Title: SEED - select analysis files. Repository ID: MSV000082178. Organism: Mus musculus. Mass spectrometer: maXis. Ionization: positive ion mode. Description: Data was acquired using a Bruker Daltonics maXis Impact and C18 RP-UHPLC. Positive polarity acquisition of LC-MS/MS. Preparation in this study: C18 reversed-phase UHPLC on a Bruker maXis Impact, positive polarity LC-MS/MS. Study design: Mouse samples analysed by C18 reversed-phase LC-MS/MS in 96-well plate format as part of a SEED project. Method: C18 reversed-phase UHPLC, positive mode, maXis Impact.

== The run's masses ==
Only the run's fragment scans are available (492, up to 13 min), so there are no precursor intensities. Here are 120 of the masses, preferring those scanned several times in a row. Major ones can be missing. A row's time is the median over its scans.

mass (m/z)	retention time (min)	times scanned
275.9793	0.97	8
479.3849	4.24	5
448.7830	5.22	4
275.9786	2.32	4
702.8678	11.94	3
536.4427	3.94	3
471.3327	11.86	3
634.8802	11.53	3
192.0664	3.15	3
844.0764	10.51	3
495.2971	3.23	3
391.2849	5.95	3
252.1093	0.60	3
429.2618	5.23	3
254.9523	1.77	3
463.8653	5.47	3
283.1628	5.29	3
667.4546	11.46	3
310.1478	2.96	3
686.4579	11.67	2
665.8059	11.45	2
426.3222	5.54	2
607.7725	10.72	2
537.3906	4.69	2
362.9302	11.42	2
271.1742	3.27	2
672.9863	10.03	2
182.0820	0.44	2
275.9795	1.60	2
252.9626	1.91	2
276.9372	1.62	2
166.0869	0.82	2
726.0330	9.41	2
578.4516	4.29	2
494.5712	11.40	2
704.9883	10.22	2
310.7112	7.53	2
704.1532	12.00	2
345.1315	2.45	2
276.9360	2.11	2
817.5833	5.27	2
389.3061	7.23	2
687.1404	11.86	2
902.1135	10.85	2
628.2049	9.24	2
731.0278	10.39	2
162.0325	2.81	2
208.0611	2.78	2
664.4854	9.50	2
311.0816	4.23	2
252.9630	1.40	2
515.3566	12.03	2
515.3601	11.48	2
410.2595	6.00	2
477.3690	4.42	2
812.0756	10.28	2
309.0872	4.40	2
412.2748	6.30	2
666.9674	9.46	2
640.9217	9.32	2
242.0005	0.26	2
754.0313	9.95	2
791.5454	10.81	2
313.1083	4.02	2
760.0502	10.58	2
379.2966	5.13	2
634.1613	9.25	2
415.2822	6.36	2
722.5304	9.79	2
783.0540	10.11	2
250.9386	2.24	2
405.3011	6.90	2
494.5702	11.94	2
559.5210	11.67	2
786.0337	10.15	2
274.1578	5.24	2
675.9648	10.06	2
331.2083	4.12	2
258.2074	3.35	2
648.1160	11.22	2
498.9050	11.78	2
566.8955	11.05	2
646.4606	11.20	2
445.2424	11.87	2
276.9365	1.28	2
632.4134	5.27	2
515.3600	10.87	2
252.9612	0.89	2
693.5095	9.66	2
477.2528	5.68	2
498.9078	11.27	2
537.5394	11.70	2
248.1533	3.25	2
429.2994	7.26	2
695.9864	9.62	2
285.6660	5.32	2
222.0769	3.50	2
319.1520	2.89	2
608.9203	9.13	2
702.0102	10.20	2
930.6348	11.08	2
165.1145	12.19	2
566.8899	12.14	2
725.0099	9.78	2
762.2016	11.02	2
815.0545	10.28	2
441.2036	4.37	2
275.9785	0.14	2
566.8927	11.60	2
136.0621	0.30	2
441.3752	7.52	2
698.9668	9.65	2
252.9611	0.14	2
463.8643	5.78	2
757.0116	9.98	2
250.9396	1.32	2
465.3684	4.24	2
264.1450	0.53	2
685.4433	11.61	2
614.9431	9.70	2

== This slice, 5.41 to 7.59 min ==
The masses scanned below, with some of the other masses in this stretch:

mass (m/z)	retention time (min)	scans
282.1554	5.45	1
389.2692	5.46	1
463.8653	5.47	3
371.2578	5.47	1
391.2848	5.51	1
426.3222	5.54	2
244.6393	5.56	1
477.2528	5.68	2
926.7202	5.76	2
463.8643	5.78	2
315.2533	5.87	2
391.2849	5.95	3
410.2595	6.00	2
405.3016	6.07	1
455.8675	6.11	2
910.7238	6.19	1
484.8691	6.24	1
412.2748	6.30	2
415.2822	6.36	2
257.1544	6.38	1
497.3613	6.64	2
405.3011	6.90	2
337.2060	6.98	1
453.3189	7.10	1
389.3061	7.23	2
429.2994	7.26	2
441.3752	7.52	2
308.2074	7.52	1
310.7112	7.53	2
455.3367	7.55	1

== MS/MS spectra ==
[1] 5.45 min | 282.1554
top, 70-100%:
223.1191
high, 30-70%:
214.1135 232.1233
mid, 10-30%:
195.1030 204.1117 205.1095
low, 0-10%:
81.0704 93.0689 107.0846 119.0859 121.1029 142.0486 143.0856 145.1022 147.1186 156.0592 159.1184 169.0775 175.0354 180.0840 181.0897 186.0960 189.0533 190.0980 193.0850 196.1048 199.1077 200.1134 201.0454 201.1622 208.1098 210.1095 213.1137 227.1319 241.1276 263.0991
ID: By mass alone: 81.0704 C6H9+.

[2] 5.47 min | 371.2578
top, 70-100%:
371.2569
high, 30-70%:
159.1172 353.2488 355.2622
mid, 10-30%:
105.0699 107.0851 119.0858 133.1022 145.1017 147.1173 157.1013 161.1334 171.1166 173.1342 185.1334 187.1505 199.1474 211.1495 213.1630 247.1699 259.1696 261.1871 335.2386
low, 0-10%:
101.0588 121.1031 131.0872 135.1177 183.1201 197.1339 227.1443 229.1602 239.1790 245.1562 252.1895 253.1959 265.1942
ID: Neutral losses: H2O to 353.2488. By mass alone: 171.1166 C13H15+, 161.1334 C12H17+, 159.1172 C12H15+, 157.1013 C12H13+, 147.1173 C11H15+, 145.1017 C11H13+, 135.1177 C10H15+, 133.1022 C10H13+, 119.0858 C9H11+, 107.0851 C8H11+, 105.0699 C8H9+.

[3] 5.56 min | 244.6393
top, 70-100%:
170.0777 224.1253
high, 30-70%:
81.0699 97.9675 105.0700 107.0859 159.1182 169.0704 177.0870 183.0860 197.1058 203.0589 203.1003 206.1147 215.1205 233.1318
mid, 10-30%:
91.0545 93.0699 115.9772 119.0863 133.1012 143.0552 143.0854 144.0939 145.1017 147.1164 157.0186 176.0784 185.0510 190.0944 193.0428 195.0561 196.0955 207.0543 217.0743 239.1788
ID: Not annotated.

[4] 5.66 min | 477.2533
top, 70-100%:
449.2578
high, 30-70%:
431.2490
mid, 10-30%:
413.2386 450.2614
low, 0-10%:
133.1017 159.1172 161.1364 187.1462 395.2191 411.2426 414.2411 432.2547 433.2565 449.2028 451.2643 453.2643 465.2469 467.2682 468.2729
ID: Neutral losses: CO to 449.2578, CH2O2 to 431.2490, CH2O2 + H2O to 413.2386. Candidate ion formulas, none certain: C25H38N2O5P+ 0.26; C24H37N4O4S+ 0.15.

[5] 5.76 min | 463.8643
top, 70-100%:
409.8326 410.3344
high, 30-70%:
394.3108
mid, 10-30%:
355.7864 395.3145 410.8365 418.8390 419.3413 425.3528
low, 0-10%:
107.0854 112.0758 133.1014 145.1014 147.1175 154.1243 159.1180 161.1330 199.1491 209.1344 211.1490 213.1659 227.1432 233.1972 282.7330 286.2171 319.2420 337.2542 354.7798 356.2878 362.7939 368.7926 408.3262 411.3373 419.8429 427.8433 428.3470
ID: Neutral losses: 3 H2O to 409.8326. By mass alone: 161.1330 C12H17+, 159.1180 C12H15+, 147.1175 C11H15+, 107.0854 C8H11+.

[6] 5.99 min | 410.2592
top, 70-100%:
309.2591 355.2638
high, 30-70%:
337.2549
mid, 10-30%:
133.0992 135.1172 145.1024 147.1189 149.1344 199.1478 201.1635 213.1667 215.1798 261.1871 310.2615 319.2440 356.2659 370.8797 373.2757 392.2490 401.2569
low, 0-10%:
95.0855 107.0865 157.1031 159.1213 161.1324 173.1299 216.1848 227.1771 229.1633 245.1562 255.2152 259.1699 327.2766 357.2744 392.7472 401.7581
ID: Neutral losses: H2O to 392.2490. By mass alone: 161.1324 C12H17+, 145.1024 C11H13+, 135.1172 C10H15+, 107.0865 C8H11+, 95.0855 C7H11+.

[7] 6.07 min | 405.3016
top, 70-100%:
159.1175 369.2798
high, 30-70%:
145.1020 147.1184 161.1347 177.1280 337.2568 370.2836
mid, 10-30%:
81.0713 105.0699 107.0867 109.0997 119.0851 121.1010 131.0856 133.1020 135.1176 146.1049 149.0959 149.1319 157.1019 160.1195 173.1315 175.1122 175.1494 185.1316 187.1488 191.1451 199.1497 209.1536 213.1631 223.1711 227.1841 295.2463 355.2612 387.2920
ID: Likely formula C25H40O4 ([M+H]+, ion C25H41O4+). Confidence 0.95. Likely class: Steroids and steroid derivatives.
Structure candidates for C25H40O4 [M+H]+, most likely first: COC(=O)CCC(C)C1CCC2C3C(=O)CC4CC(O)CCC4(C)C3CCC12C 0.24; COC(=O)CCC(C)C1CCC2C3CC(=O)C4CC(O)CCC4(C)C3CCC12C 0.08; not listed 0.68
Peak formulas, by exact mass: 387.2920 C25H39O3+ (H2O lost); 369.2798 C25H37O2+ (2 H2O lost); 223.1711 C14H23O2+ (C11H18O2 lost); 209.1536 C13H21O2+ (C12H20O2 lost); 199.1497 C15H19+; 187.1488 C14H19+; 177.1280 C12H17O+; 175.1494 C13H19+; 175.1122 C12H15O+; 159.1175 C12H15+; 157.1019 C12H13+; 149.0959 C10H13O+; 145.1020 C11H13+; 135.1176 C10H15+; 133.1020 C10H13+; 131.0856 C10H11+; 121.1010 C9H13+; 119.0851 C9H11+; 107.0867 C8H11+; 105.0699 C8H9+

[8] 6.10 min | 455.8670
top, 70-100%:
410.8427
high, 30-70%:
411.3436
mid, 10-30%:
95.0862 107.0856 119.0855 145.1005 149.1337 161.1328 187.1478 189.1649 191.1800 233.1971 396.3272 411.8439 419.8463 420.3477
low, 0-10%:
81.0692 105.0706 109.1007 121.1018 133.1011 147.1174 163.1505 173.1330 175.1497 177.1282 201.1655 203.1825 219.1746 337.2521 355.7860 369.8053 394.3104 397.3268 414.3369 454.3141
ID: Neutral losses: 2 H2O to 419.8463. By mass alone: 173.1330 C13H17+, 161.1328 C12H17+, 149.1337 C11H17+, 147.1174 C11H15+, 133.1011 C10H13+, 121.1018 C9H13+, 119.0855 C9H11+, 107.0856 C8H11+, 105.0706 C8H9+, 95.0862 C7H11+.

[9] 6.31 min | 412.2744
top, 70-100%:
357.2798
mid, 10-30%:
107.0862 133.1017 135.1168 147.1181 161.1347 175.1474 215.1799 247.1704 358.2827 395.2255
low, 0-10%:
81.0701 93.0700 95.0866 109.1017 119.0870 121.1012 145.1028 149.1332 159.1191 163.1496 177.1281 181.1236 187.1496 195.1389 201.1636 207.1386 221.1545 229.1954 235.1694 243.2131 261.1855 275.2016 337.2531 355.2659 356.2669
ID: By mass alone: 163.1496 C12H19+, 149.1332 C11H17+, 147.1181 C11H15+, 135.1168 C10H15+, 133.1017 C10H13+, 121.1012 C9H13+, 109.1017 C8H13+, 107.0862 C8H11+, 95.0866 C7H11+, 93.0700 C7H9+.

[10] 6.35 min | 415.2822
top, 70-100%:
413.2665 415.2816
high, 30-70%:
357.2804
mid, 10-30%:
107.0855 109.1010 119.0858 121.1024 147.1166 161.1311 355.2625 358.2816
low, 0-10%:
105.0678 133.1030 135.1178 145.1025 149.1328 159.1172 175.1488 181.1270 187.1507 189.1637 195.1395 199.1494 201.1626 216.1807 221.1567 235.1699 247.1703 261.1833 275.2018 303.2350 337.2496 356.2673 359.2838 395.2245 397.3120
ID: The ion is C24H40NaO4+. Confidence 1.00. Likely class: Steroids and steroid derivatives.
Peak formulas, by exact mass: 415.2816 C24H40NaO4+ (precursor); 357.2804 C24H37O2+; 355.2625 C22H36NaO2+ (C2H4O2 lost); 337.2496 C22H34NaO+ (C2H6O3 lost); 275.2018 C18H27O2+ (C6H13NaO2 lost); 261.1833 C15H26NaO2+ (C9H14O2 lost); 247.1703 C16H23O2+ (C8H17NaO2 lost); 235.1699 C15H23O2+ (C9H17NaO2 lost); 199.1494 C15H19+; 195.1395 C12H19O2+; 189.1637 C14H21+; 175.1488 C13H19+; 159.1172 C12H15+; 149.1328 C11H17+; 147.1166 C11H15+; 145.1025 C11H13+; 135.1178 C10H15+; 121.1024 C9H13+; 119.0858 C9H11+; 109.1010 C8H13+; 107.0855 C8H11+

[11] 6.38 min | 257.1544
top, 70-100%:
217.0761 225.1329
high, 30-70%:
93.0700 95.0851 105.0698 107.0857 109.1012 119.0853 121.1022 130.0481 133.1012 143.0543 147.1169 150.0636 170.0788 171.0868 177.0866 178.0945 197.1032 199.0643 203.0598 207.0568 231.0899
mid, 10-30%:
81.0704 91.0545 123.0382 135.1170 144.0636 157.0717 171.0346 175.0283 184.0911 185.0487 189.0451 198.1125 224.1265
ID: By mass alone: 147.1169 C11H15+, 135.1170 C10H15+, 133.1012 C10H13+, 121.1022 C9H13+, 119.0853 C9H11+, 109.1012 C8H13+, 107.0857 C8H11+, 105.0698 C8H9+, 95.0851 C7H11+, 93.0700 C7H9+, 91.0545 C7H7+, 81.0704 C6H9+. Often a marker: 91.0545 (benzyl or tropylium); isomers are possible.

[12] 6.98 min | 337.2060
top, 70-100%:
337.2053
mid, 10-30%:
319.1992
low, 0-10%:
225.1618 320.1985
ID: Tentative composition C19H30ClN2O+. A better scan would help confirm this.

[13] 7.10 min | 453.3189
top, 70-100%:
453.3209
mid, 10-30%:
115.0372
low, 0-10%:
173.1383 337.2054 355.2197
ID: Tentative composition C24H46NaO6+.

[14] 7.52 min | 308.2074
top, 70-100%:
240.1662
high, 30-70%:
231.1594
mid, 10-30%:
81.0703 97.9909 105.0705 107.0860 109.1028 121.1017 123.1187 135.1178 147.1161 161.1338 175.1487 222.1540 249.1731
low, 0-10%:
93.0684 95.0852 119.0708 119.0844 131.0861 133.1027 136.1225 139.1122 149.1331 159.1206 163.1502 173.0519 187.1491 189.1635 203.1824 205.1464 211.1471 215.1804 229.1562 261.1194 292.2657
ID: By mass alone: 161.1338 C12H17+, 119.0708 C5H11O3+, 107.0860 C8H11+, 105.0705 C8H9+, 95.0852 C7H11+, 81.0703 C6H9+.

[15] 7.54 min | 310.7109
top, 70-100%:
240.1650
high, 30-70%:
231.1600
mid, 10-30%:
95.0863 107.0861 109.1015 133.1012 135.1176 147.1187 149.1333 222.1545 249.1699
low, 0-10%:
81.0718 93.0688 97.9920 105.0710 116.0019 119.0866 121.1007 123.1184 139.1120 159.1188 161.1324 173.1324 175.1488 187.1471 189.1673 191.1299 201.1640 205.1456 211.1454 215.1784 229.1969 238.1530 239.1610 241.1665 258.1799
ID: By mass alone: 109.1015 C8H13+, 107.0861 C8H11+, 105.0710 C8H9+, 95.0863 C7H11+.

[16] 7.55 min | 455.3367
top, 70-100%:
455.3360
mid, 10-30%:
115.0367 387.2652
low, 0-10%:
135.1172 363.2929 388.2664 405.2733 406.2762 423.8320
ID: Tentative composition C24H48NaO6+. A better scan would help confirm this.

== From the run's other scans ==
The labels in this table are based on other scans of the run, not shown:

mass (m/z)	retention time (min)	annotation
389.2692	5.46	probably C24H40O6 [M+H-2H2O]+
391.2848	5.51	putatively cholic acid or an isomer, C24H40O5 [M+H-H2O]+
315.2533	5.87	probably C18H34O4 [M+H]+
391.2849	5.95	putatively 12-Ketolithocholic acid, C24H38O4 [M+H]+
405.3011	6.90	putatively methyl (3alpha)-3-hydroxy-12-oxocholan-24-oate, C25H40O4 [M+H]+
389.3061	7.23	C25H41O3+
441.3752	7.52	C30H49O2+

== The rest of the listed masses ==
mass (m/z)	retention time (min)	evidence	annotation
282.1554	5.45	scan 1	no label
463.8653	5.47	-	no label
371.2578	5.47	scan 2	no label
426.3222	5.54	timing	probably [M+NH4]+ of the molecule that gives 391.2848 (putatively cholic acid or an isomer)
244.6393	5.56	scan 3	no label
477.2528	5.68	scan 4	no label
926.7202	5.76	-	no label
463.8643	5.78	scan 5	no label
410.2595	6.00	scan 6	no label
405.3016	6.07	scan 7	probably C25H40O4 [M+H]+
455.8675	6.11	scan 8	no label
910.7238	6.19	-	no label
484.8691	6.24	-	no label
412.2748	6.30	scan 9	no label
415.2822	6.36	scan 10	C24H40NaO4+
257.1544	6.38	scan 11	no label
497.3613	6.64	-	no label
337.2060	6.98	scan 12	tentatively C19H30ClN2O+
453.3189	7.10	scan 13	tentatively C24H46NaO6+
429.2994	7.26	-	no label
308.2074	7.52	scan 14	no label
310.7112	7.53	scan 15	no label
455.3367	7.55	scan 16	tentatively C24H48NaO6+

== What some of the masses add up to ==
- At 5.51 min, 2 masses probably come from one molecule, putatively cholic acid or an isomer (C24H40O5): 391.2848 [M+H-H2O]+ and 426.3222 [M+NH4]+.